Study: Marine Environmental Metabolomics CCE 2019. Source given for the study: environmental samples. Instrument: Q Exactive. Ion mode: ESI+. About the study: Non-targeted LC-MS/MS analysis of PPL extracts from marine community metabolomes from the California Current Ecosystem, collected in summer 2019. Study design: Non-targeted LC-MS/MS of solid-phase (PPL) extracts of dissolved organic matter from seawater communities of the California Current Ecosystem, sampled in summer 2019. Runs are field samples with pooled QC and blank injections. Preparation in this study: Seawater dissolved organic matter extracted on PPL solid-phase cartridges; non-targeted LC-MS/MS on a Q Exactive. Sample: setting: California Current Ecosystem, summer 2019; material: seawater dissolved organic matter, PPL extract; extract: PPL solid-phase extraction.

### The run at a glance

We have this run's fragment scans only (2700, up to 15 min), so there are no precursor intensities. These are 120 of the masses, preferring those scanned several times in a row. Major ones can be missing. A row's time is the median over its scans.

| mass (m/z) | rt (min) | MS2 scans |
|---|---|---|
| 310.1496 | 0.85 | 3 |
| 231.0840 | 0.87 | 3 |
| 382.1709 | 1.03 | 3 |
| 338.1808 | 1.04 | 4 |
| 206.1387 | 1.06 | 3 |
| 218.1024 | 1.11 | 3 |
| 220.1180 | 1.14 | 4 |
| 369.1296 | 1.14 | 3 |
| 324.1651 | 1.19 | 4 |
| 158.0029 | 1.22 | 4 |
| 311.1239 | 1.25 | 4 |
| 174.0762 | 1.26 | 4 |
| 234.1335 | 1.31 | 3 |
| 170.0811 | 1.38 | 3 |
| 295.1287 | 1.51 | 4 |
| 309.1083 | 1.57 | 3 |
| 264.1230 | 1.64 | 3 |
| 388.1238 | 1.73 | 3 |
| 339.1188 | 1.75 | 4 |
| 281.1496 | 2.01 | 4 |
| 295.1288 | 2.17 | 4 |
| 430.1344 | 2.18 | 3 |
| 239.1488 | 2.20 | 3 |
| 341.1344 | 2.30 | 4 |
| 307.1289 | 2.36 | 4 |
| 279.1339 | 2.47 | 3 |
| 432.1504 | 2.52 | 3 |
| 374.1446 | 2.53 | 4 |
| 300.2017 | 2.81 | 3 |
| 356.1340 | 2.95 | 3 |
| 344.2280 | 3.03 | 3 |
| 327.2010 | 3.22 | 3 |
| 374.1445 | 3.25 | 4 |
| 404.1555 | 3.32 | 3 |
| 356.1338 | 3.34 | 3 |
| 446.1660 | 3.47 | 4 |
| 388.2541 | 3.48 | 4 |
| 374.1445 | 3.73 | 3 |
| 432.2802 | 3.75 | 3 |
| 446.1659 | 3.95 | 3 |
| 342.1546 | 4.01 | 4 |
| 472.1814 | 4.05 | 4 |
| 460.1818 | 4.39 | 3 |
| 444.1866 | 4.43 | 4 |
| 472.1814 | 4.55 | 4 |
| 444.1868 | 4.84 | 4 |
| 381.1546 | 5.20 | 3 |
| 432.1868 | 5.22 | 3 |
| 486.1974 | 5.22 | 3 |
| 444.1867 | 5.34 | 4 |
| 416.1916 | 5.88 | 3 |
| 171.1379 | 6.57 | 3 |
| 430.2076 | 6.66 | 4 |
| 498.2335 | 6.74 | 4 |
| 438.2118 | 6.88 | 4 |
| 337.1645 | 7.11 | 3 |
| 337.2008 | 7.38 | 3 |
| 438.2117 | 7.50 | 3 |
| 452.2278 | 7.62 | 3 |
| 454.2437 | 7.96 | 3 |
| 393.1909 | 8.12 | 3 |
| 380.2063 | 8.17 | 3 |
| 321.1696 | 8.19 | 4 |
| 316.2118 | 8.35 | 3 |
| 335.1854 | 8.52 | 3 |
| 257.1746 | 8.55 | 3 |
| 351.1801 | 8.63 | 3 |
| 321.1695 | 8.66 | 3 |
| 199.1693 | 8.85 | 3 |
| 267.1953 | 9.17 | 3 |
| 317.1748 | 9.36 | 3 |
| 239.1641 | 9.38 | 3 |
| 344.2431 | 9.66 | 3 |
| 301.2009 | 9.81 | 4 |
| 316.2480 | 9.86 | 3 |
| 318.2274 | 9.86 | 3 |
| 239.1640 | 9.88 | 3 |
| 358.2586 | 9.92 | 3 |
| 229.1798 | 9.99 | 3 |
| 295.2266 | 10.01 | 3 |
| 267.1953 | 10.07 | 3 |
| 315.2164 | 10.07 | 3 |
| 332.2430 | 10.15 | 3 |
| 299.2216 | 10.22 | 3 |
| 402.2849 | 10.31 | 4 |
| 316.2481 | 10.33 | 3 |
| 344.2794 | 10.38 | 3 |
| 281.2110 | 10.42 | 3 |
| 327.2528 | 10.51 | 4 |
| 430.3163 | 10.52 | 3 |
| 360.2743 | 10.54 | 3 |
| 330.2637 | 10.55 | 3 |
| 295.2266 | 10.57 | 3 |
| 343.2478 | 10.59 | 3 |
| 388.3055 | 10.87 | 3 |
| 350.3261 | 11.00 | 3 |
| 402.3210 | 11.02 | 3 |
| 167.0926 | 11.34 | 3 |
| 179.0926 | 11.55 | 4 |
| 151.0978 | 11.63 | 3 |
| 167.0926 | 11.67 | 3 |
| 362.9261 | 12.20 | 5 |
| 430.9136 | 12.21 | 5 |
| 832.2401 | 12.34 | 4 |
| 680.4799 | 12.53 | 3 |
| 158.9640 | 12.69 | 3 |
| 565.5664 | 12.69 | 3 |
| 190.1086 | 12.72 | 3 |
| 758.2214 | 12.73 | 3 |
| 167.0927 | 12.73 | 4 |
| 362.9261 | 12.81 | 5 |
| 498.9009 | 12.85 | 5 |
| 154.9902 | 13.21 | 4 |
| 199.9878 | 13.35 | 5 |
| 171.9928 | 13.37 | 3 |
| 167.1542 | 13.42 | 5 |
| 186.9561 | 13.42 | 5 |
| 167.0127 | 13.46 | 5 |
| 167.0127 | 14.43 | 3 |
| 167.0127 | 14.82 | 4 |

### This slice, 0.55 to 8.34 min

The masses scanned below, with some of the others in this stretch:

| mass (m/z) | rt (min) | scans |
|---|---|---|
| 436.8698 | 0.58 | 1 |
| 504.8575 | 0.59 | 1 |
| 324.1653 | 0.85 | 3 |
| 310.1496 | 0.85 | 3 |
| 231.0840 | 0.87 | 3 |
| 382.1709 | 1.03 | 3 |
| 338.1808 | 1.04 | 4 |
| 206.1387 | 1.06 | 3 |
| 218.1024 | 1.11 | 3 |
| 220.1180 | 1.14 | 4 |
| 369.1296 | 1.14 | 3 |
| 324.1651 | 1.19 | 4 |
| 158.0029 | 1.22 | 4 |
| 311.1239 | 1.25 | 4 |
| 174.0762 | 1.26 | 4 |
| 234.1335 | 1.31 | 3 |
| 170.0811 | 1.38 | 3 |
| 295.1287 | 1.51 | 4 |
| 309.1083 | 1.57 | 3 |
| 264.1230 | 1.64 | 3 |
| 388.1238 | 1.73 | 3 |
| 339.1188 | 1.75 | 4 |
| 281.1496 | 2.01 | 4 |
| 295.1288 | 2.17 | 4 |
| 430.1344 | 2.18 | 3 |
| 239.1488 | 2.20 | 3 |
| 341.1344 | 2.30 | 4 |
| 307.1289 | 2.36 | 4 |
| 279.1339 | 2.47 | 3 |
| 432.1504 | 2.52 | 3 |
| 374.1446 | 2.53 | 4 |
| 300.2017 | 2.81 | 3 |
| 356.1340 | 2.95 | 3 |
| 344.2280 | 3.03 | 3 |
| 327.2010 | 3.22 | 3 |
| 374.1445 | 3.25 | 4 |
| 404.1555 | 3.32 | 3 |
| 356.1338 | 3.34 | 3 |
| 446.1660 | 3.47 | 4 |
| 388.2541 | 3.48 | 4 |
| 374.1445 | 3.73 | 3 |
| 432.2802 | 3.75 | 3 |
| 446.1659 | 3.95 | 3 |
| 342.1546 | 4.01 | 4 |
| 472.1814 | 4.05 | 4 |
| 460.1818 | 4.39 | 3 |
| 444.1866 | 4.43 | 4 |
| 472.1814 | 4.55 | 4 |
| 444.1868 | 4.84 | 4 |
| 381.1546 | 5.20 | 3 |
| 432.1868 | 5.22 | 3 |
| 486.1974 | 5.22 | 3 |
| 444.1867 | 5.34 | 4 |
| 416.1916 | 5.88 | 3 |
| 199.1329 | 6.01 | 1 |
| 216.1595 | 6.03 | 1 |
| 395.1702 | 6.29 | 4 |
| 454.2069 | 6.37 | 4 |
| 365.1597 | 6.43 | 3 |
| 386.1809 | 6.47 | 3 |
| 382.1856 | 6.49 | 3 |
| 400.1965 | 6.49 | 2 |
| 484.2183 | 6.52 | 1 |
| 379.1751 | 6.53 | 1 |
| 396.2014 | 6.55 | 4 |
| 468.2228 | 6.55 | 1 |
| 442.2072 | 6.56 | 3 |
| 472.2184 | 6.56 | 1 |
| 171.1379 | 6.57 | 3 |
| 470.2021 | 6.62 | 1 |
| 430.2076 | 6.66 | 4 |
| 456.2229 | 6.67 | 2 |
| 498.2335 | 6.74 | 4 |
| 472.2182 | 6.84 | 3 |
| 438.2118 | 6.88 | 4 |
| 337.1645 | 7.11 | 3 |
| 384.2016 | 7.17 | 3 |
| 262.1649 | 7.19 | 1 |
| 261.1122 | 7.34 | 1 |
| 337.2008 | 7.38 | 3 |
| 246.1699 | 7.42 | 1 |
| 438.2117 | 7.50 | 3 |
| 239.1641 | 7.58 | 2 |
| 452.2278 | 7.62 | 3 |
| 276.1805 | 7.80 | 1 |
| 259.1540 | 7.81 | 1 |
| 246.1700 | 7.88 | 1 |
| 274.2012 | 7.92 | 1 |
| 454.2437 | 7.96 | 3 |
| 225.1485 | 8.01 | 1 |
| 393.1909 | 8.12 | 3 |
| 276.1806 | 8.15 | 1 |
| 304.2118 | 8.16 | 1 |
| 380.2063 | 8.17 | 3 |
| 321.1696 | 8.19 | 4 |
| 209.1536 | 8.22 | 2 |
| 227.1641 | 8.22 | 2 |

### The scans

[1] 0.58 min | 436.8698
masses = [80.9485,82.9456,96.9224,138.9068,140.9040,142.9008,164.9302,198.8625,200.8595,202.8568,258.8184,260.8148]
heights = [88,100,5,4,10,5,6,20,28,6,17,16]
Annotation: Likely inorganic or metal-containing ion.

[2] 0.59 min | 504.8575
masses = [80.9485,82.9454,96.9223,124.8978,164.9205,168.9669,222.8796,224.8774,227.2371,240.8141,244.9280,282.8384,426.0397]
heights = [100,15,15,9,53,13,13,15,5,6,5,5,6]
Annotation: Likely inorganic or metal-containing ion.

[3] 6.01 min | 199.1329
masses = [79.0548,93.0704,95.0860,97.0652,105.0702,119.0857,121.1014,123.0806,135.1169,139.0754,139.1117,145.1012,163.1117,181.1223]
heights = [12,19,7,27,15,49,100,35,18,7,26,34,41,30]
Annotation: Composition C11H19O3+; not identified further.
Annotated peaks: 79.0548: C6H7+; 93.0704: C7H9+; 95.0860: C7H11+; 97.0652: C6H9O+; 105.0702: C8H9+; 119.0857: C9H11+; 121.1014: C9H13+; 123.0806: C8H11O+; 135.1169: C10H15+; 139.0754: C8H11O2+; 139.1117: C9H15O+; 145.1012: C11H13+; 163.1117: C11H15O+; 181.1223: C11H17O2+

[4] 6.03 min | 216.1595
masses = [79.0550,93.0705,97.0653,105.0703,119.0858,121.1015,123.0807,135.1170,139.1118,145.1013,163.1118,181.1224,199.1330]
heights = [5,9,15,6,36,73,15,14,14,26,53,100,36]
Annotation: C11H22NO3+; most likely C11H18O3 as [M+NH4]+. No structure assigned.
Structure candidates for C11H18O3 [M+NH4]+, most likely first: 5-(6-oxoheptyl)oxolan-2-one, CC(=O)CCCCCC1CCC(=O)O1 0.30; undecane-2,5,10-trione, CC(=O)CCCCC(=O)CCC(C)=O 0.12; CC(=O)CCCCC1OC(=O)CC1C (in silico) 0.04; something else 0.54
Annotated peaks: 79.0550: C6H7+; 93.0705: C7H9+; 97.0653: C6H9O+; 105.0703: C8H9+; 119.0858: C9H11+; 121.1015: C9H13+; 123.0807: C8H11O+; 135.1170: C10H15+; 139.1118: C9H15O+; 145.1013: C11H13+; 163.1118: C11H15O+; 181.1224: C11H17O2+; 199.1330: C11H19O3+

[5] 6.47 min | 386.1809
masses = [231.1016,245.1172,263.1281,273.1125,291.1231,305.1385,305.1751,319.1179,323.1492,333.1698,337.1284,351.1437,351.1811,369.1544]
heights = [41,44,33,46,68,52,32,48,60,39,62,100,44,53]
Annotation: C18H28NO8+; most likely C18H24O8 as [M+NH4]+. No structure assigned.
Annotated peaks: 245.1172: C15H17O3+; 263.1281: C15H19O4+; 273.1125: C16H17O4+; 291.1231: C16H19O5+; 305.1385: C17H21O5+; 319.1179: C17H19O6+; 323.1492: C17H23O6+; 337.1284: C17H21O7+

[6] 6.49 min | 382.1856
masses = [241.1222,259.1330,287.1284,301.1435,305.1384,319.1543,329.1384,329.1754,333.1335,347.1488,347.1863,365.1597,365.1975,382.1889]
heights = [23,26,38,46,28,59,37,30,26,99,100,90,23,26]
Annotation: C19H28NO7+; most likely C19H24O7 as [M+NH4]+. No structure assigned.
Annotated peaks: 241.1222: C16H17O2+; 259.1330: C16H19O3+; 287.1284: C17H19O4+; 319.1543: C18H23O5+; 333.1335: C18H21O6+; 365.1597: C19H25O7+; 382.1889: C19H28NO7+ precursor

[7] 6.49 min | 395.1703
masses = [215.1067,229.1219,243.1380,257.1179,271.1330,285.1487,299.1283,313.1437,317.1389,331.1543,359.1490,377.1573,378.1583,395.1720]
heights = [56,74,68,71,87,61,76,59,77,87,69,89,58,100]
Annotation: C20H27O8+; most likely C20H26O8 as [M+H]+. No structure assigned.
Annotated peaks: 215.1067: C14H15O2+; 243.1380: C16H19O2+; 257.1179: C16H17O3+; 271.1330: C17H19O3+; 285.1487: C18H21O3+; 299.1283: C18H19O4+; 313.1437: C19H21O4+; 317.1389: C18H21O5+; 331.1543: C19H23O5+; 395.1720: C20H27O8+ precursor

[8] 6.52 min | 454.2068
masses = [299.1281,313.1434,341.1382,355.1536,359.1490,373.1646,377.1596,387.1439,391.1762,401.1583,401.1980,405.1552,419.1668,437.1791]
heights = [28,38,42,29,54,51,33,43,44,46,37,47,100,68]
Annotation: C22H32NO9+; most likely C22H28O9 as [M+NH4]+. No structure assigned.

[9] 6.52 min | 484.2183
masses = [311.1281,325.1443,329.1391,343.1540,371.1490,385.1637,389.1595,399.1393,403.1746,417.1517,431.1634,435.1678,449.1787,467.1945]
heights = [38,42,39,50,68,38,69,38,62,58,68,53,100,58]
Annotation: C23H34NO10+; most likely C23H30O10 as [M+NH4]+. No structure assigned.

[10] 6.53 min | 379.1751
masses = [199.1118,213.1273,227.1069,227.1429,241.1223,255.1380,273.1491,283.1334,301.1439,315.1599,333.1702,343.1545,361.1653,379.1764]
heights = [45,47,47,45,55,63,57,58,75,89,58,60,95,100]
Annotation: C20H27O7+; most likely C20H26O7 as [M+H]+. No structure assigned.
Annotated peaks: 199.1118: C14H15O+; 213.1273: C15H17O+; 227.1069: C15H15O2+; 227.1429: C16H19O+; 241.1223: C16H17O2+; 255.1380: C17H19O2+; 273.1491: C17H21O3+; 283.1334: C18H19O3+; 301.1439: C18H21O4+; 315.1599: C19H23O4+; 333.1702: C19H25O5+; 343.1545: C20H23O5+; 361.1653: C20H25O6+; 379.1764: C20H27O7+ precursor

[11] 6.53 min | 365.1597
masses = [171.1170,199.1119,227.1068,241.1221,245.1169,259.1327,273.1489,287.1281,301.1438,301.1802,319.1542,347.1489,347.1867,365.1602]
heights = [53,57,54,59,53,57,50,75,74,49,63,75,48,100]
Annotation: C19H25O7+; most likely C19H24O7 as [M+H]+. No structure assigned.
Annotated peaks: 171.1170: C13H15+; 199.1119: C14H15O+; 227.1068: C15H15O2+; 273.1489: C17H21O3+; 287.1281: C17H19O4+; 301.1438: C18H21O4+; 319.1542: C18H23O5+; 365.1602: C19H25O7+ precursor

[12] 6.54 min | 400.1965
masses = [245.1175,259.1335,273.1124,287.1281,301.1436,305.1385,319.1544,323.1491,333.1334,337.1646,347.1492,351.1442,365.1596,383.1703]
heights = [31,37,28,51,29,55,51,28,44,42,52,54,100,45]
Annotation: C19H30NO8+; most likely C19H26O8 as [M+NH4]+. No structure assigned.
Annotated peaks: 259.1335: C16H19O3+; 273.1124: C16H17O4+; 287.1281: C17H19O4+; 301.1436: C18H21O4+; 305.1385: C17H21O5+; 319.1544: C18H23O5+; 323.1491: C17H23O6+; 333.1334: C18H21O6+; 347.1492: C19H23O6+; 351.1442: C18H23O7+; 383.1703: C19H27O8+

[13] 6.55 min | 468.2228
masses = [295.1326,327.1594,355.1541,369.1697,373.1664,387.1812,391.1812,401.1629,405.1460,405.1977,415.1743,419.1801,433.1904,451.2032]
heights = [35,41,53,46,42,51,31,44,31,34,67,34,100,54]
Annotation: Composition C23H34NO9+; not identified further.

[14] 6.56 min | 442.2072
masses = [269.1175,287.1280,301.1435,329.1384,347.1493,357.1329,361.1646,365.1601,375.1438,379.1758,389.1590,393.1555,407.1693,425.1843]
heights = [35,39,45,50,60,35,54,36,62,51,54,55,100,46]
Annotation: C21H32NO9+; most likely C21H28O9 as [M+NH4]+. No structure assigned.

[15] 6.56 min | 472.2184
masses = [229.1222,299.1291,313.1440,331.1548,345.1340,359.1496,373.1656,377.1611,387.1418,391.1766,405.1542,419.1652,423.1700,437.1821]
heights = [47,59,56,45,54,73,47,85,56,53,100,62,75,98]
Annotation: C22H34NO10+; most likely C22H30O10 as [M+NH4]+. No structure assigned.
Annotated peaks: 229.1222: C15H17O2+; 313.1440: C19H21O4+; 331.1548: C19H23O5+; 345.1340: C19H21O6+; 359.1496: C20H23O6+; 373.1656: C21H25O6+; 377.1611: C20H25O7+; 391.1766: C21H27O7+; 437.1821: C22H29O9+

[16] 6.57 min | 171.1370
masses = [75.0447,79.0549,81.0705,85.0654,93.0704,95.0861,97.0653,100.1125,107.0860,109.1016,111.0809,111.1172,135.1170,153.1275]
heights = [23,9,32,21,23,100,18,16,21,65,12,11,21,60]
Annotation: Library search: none. No formula scored well. Precursor loses H2O to 153.1275, 2 H2O to 135.1170, C2H4O2 to 111.1172. Fragments with one fitting formula: 153.1275 C10H17O+, 111.1172 C8H15+, 111.0809 C7H11O+, 109.1016 C8H13+, 100.1125 C6H14N+, 97.0653 C6H9O+, 95.0861 C7H11+, 85.0654 C5H9O+, 81.0705 C6H9+, 75.0447 C3H7O2+.

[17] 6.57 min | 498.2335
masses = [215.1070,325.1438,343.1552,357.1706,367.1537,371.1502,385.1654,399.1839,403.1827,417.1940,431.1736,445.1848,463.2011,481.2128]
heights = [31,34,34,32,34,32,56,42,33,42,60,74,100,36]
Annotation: C24H36NO10+; most likely C24H32O10 as [M+NH4]+. No structure assigned.

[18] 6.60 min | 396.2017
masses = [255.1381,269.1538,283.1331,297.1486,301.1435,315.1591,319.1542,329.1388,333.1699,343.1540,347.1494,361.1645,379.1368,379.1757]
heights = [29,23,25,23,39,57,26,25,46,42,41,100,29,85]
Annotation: C20H30NO7+; most likely C20H26O7 as [M+NH4]+. No structure assigned.
Annotated peaks: 255.1381: C17H19O2+; 269.1538: C18H21O2+; 283.1331: C18H19O3+; 297.1486: C19H21O3+; 319.1542: C18H23O5+; 329.1388: C19H21O5+; 333.1699: C19H25O5+; 347.1494: C19H23O6+; 379.1757: C20H27O7+

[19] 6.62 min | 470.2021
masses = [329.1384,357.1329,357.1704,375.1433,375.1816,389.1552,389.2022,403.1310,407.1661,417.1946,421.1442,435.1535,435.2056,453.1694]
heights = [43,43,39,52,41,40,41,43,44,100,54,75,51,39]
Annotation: Composition C22H32NO10+; not identified further. This scan alone may not settle the call.

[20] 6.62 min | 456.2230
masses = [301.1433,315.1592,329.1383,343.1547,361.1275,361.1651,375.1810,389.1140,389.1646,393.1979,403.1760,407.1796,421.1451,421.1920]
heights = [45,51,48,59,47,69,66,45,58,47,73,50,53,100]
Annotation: C22H34NO9+; most likely C22H30O9 as [M+NH4]+. No structure assigned.

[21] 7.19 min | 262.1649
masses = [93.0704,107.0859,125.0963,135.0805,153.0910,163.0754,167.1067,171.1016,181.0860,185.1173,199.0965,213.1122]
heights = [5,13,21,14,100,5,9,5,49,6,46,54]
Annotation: C12H24NO5+; most likely C12H20O5 as [M+NH4]+. No structure assigned.
Structure candidates for C12H20O5 [M+NH4]+, most likely first: dimethyl 4-oxodecanedioate, COC(=O)CCCCCC(=O)CCC(=O)OC 0.42; dimethyl 5-oxodecanedioate, COC(=O)CCCCC(=O)CCCC(=O)OC 0.04; something else 0.54
Annotated peaks: 93.0704: C7H9+; 107.0859: C8H11+; 125.0963: C8H13O+; 135.0805: C9H11O+; 153.0910: C9H13O2+; 163.0754: C10H11O2+; 167.1067: C10H15O2+; 171.1016: C9H15O3+; 181.0860: C10H13O3+; 185.1173: C10H17O3+; 199.0965: C10H15O4+; 213.1122: C11H17O4+

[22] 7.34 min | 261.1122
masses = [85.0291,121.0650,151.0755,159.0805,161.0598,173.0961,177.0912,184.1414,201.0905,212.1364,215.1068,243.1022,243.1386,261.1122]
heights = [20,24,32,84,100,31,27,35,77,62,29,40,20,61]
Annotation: Composition C15H17O4+; not identified further.
Annotated peaks: 85.0291: C4H5O2+; 121.0650: C8H9O+; 151.0755: C9H11O2+; 159.0805: C11H11O+; 161.0598: C10H9O2+; 173.0961: C12H13O+; 177.0912: C11H13O2+; 215.1068: C14H15O2+; 243.1022: C15H15O3+; 261.1122: C15H17O4+ precursor

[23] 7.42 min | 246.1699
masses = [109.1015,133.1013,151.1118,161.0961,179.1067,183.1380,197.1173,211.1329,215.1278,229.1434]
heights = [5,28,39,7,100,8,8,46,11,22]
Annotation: C12H24NO4+; most likely C12H20O4 as [M+NH4]+. No structure assigned.
Annotated peaks: 109.1015: C8H13+; 133.1013: C10H13+; 151.1118: C10H15O+; 161.0961: C11H13O+; 179.1067: C11H15O2+; 183.1380: C11H19O2+; 197.1173: C11H17O3+; 211.1329: C12H19O3+; 215.1278: C11H19O4+; 229.1434: C12H21O4+

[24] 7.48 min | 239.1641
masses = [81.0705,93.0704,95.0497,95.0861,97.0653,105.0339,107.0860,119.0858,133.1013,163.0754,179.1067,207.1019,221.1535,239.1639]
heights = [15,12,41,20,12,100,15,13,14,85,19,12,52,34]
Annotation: C14H23O3+; most likely C14H22O3 as [M+H]+. No structure assigned.
Annotated peaks: 81.0705: C6H9+; 93.0704: C7H9+; 95.0497: C6H7O+; 95.0861: C7H11+; 97.0653: C6H9O+; 105.0339: C7H5O+; 107.0860: C8H11+; 119.0858: C9H11+; 133.1013: C10H13+; 179.1067: C11H15O2+; 221.1535: C14H21O2+; 239.1639: C14H23O3+ precursor

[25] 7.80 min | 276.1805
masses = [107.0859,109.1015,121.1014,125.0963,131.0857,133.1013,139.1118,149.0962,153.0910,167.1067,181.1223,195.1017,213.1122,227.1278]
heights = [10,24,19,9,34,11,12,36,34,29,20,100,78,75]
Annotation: C13H26NO5+; most likely C13H22O5 as [M+NH4]+. No structure assigned.
Annotated peaks: 107.0859: C8H11+; 109.1015: C8H13+; 121.1014: C9H13+; 125.0963: C8H13O+; 131.0857: C10H11+; 133.1013: C10H13+; 139.1118: C9H15O+; 149.0962: C10H13O+; 167.1067: C10H15O2+; 181.1223: C11H17O2+; 195.1017: C11H15O3+; 213.1122: C11H17O4+; 227.1278: C12H19O4+

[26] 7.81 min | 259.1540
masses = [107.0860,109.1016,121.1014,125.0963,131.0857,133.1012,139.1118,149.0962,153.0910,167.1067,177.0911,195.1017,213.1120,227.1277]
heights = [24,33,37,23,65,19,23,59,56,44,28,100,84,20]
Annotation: Appears at about the same time as scan 25, and together they fit one molecule, C13H22O5, as [M+NH4]+ there and [M+H]+ here. That would make the ion C13H23O5+.
Annotated peaks: 107.0860: C8H11+; 109.1016: C8H13+; 121.1014: C9H13+; 125.0963: C8H13O+; 131.0857: C10H11+; 133.1012: C10H13+; 139.1118: C9H15O+; 149.0962: C10H13O+; 153.0910: C9H13O2+; 167.1067: C10H15O2+; 177.0911: C11H13O2+; 195.1017: C11H15O3+; 213.1120: C11H17O4+; 227.1277: C12H19O4+

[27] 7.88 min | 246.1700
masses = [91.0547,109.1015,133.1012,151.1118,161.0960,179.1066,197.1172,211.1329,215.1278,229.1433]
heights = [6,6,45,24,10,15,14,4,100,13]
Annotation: C12H24NO4+; most likely C12H20O4 as [M+NH4]+. No structure assigned.
Structure candidates for C12H20O4 [M+NH4]+, most likely first: COC(=O)CCCCCCC1CCC(=O)O1 (in silico) 0.06; something else 0.94
Annotated peaks: 91.0547: C7H7+; 109.1015: C8H13+; 133.1012: C10H13+; 151.1118: C10H15O+; 161.0960: C11H13O+; 179.1066: C11H15O2+; 197.1172: C11H17O3+; 211.1329: C12H19O3+; 215.1278: C11H19O4+; 229.1433: C12H21O4+

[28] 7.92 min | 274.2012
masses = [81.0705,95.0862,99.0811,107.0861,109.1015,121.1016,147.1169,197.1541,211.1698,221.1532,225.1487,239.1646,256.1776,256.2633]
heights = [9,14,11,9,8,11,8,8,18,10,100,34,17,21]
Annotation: Best ion formula, uncertain: C14H28NO4+.
Annotated peaks: 81.0705: C6H9+; 95.0862: C7H11+; 99.0811: C6H11O+; 107.0861: C8H11+; 109.1015: C8H13+; 121.1016: C9H13+; 147.1169: C11H15+; 197.1541: C12H21O2+; 211.1698: C13H23O2+; 225.1487: C13H21O3+; 239.1646: C14H23O3+

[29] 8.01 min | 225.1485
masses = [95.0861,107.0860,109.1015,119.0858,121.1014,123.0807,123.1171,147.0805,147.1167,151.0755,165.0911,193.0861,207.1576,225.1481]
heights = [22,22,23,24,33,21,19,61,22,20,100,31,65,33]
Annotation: C13H21O3+; most likely C13H20O3 as [M+H]+. No structure assigned.
Annotated peaks: 95.0861: C7H11+; 107.0860: C8H11+; 109.1015: C8H13+; 119.0858: C9H11+; 121.1014: C9H13+; 123.0807: C8H11O+; 123.1171: C9H15+; 147.0805: C10H11O+; 147.1167: C11H15+; 151.0755: C9H11O2+; 165.0911: C10H13O2+; 225.1481: C13H21O3+ precursor

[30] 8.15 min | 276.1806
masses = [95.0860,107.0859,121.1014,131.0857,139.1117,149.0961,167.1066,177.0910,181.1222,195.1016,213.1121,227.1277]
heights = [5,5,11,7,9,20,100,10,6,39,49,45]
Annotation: C13H26NO5+; most likely C13H22O5 as [M+NH4]+. No structure assigned.
Structure candidates for C13H22O5 [M+NH4]+, most likely first: dimethyl 4-oxoundecanedioate, COC(=O)CCCCCCC(=O)CCC(=O)OC 0.43; dimethyl 6-oxoundecanedioate, COC(=O)CCCCC(=O)CCCCC(=O)OC 0.09; dimethyl 5-oxoundecanedioate, COC(=O)CCCCCC(=O)CCCC(=O)OC 0.06; dimethyl 2-(4-oxobutyl)heptanedioate, COC(=O)CCCCC(CCCC=O)C(=O)OC 0.06; something else 0.36
Annotated peaks: 95.0860: C7H11+; 107.0859: C8H11+; 121.1014: C9H13+; 131.0857: C10H11+; 139.1117: C9H15O+; 149.0961: C10H13O+; 167.1066: C10H15O2+; 177.0910: C11H13O2+; 181.1222: C11H17O2+; 195.1016: C11H15O3+; 213.1121: C11H17O4+; 227.1277: C12H19O4+

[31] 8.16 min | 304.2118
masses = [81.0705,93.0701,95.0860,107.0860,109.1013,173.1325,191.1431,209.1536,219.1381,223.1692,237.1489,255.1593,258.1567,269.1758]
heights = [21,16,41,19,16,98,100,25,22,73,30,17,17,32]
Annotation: C15H30NO5+; most likely C15H26O5 as [M+NH4]+. No structure assigned.
Annotated peaks: 81.0705: C6H9+; 93.0701: C7H9+; 95.0860: C7H11+; 107.0860: C8H11+; 109.1013: C8H13+; 173.1325: C13H17+; 191.1431: C13H19O+; 209.1536: C13H21O2+; 219.1381: C14H19O2+; 223.1692: C14H23O2+; 237.1489: C14H21O3+; 255.1593: C14H23O4+; 269.1758: C15H25O4+

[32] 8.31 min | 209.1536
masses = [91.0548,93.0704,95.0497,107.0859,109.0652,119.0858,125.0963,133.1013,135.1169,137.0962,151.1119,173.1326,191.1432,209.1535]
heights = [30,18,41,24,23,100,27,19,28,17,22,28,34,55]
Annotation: Composition C13H21O2+; not identified further.
Annotated peaks: 91.0548: C7H7+; 93.0704: C7H9+; 95.0497: C6H7O+; 107.0859: C8H11+; 109.0652: C7H9O+; 119.0858: C9H11+; 125.0963: C8H13O+; 133.1013: C10H13+; 135.1169: C10H15+; 137.0962: C9H13O+; 151.1119: C10H15O+; 173.1326: C13H17+; 191.1432: C13H19O+; 209.1535: C13H21O2+ precursor

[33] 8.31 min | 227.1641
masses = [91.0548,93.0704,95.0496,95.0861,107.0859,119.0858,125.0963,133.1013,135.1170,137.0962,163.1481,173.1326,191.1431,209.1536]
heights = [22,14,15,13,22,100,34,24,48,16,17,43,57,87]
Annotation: C13H23O3+; most likely C13H22O3 as [M+H]+. No structure assigned.
Annotated peaks: 91.0548: C7H7+; 93.0704: C7H9+; 95.0496: C6H7O+; 95.0861: C7H11+; 107.0859: C8H11+; 119.0858: C9H11+; 125.0963: C8H13O+; 133.1013: C10H13+; 135.1170: C10H15+; 137.0962: C9H13O+; 163.1481: C12H19+; 173.1326: C13H17+; 191.1431: C13H19O+; 209.1536: C13H21O2+

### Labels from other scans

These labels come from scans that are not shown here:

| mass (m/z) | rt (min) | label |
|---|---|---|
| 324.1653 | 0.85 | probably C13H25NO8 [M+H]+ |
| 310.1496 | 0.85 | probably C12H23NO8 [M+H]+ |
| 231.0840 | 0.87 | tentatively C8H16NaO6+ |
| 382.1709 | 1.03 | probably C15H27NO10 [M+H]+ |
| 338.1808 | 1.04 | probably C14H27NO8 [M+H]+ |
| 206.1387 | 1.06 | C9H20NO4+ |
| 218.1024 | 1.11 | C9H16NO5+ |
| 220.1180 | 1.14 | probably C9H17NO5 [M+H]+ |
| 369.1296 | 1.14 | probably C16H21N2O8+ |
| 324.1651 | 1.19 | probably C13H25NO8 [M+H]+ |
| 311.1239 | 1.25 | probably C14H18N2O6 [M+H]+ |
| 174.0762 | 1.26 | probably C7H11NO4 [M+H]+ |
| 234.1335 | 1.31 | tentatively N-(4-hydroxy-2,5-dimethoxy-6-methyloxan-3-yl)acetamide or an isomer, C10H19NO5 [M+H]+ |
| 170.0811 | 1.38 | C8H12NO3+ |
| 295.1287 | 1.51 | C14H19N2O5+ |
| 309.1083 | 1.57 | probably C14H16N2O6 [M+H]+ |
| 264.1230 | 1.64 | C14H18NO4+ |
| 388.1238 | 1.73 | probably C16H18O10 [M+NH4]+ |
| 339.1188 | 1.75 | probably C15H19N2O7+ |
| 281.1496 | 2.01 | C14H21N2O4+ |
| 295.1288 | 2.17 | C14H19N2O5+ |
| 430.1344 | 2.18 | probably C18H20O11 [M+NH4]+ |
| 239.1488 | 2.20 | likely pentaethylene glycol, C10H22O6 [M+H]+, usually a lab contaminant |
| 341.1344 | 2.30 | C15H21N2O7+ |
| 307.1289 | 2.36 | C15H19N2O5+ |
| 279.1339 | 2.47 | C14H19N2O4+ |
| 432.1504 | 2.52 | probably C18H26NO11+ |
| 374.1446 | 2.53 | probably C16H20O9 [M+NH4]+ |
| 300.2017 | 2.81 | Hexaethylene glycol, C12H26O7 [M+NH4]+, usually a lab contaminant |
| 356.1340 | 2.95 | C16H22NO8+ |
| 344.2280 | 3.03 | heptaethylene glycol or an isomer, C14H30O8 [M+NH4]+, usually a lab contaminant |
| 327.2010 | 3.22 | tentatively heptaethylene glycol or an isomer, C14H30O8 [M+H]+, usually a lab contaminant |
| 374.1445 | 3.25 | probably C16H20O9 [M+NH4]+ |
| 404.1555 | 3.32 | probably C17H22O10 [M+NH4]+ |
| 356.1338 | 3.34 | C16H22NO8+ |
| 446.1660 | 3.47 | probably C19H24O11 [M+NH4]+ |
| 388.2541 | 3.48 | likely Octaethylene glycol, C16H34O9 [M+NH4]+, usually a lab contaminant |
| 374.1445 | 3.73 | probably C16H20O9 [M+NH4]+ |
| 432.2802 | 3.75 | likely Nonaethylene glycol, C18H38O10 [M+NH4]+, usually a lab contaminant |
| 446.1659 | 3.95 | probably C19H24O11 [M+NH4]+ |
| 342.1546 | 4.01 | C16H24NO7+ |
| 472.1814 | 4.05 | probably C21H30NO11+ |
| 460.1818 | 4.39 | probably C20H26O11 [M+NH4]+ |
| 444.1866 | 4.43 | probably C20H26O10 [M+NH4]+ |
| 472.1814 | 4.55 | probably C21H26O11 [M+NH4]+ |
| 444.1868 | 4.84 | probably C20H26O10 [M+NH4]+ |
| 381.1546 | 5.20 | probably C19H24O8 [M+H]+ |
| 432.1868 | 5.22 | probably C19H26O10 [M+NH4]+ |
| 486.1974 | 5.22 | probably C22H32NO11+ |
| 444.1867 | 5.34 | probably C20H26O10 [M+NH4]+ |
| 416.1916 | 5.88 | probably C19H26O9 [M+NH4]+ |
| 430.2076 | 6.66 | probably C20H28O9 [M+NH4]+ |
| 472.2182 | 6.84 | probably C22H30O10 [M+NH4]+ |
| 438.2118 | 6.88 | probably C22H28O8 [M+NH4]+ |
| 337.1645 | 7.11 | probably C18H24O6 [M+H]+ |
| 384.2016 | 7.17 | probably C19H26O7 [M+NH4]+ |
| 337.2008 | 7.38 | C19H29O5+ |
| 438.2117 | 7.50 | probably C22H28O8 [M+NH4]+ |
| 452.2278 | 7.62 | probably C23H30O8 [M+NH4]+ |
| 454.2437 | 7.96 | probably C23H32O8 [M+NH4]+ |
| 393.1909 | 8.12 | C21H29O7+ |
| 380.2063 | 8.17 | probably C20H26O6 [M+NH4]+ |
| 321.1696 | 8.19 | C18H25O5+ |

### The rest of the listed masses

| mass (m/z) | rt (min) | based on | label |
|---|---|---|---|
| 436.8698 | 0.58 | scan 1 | probably an inorganic or metal-containing ion |
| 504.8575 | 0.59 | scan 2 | probably an inorganic or metal-containing ion |
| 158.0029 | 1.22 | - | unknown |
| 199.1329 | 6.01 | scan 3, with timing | probably [M+H]+ of the molecule that gives 216.1595 (C11H18O3) |
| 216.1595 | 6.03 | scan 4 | probably C11H18O3 [M+NH4]+ |
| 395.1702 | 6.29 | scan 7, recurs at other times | probably C20H26O8 [M+H]+ (perhaps background, or a peak's tail) |
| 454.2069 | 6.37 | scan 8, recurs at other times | probably C22H28O9 [M+NH4]+ (perhaps background, or a peak's tail) |
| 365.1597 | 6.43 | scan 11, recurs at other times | probably C19H24O7 [M+H]+ (perhaps background, or a peak's tail) |
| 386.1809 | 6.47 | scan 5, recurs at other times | probably C18H24O8 [M+NH4]+ (perhaps background, or a peak's tail) |
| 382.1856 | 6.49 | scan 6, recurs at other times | probably C19H24O7 [M+NH4]+ (perhaps background, or a peak's tail) |
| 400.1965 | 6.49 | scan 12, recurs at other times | probably C19H26O8 [M+NH4]+ (perhaps background, or a peak's tail) |
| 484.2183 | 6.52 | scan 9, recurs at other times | probably C23H30O10 [M+NH4]+ (perhaps background, or a peak's tail) |
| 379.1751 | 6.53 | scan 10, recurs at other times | probably C20H26O7 [M+H]+ (perhaps background, or a peak's tail) |
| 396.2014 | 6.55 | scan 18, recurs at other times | probably C20H26O7 [M+NH4]+ (perhaps background, or a peak's tail) |
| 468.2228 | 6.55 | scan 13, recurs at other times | probably C23H34NO9+ (perhaps background, or a peak's tail) |
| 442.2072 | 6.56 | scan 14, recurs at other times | probably C21H28O9 [M+NH4]+ (perhaps background, or a peak's tail) |
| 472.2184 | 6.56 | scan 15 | probably C22H30O10 [M+NH4]+ |
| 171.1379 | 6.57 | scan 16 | unknown |
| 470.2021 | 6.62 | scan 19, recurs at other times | probably C22H32NO10+ (perhaps background, or a peak's tail) |
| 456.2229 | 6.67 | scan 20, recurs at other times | probably C22H30O9 [M+NH4]+ (perhaps background, or a peak's tail) |
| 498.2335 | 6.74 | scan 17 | probably C24H32O10 [M+NH4]+ |
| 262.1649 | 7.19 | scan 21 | probably C12H20O5 [M+NH4]+ |
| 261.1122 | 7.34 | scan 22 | C15H17O4+ |
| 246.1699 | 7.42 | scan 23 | probably C12H20O4 [M+NH4]+ |
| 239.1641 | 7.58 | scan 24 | probably C14H22O3 [M+H]+ |
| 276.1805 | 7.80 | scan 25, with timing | probably [M+NH4]+ of the molecule that gives 259.1540 (C13H22O5) |
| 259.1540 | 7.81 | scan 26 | probably C13H22O5 [M+H]+ |
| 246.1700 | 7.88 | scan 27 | probably C12H20O4 [M+NH4]+ |
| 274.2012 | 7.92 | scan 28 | tentatively C14H28NO4+ |
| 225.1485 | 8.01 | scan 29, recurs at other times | probably C13H20O3 [M+H]+ (perhaps background, or a peak's tail) |
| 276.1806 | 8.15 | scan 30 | probably C13H22O5 [M+NH4]+ |
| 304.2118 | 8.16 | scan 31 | probably C15H26O5 [M+NH4]+ |
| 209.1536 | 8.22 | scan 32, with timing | probably [M+H-H2O]+ of the molecule that gives 227.1641 (C13H22O3) |
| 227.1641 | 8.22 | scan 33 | probably C13H22O3 [M+H]+ |

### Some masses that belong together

- At 6.03 min, 2 masses probably come from one molecule, C11H18O3: 216.1595 [M+NH4]+ and 199.1329 [M+H]+.
- At 7.81 min, 2 masses probably come from one molecule, C13H22O5: 259.1540 [M+H]+ and 276.1805 [M+NH4]+.
- At 8.22 min, 2 masses probably come from one molecule, C13H22O3: 227.1641 [M+H]+ and 209.1536 [M+H-H2O]+.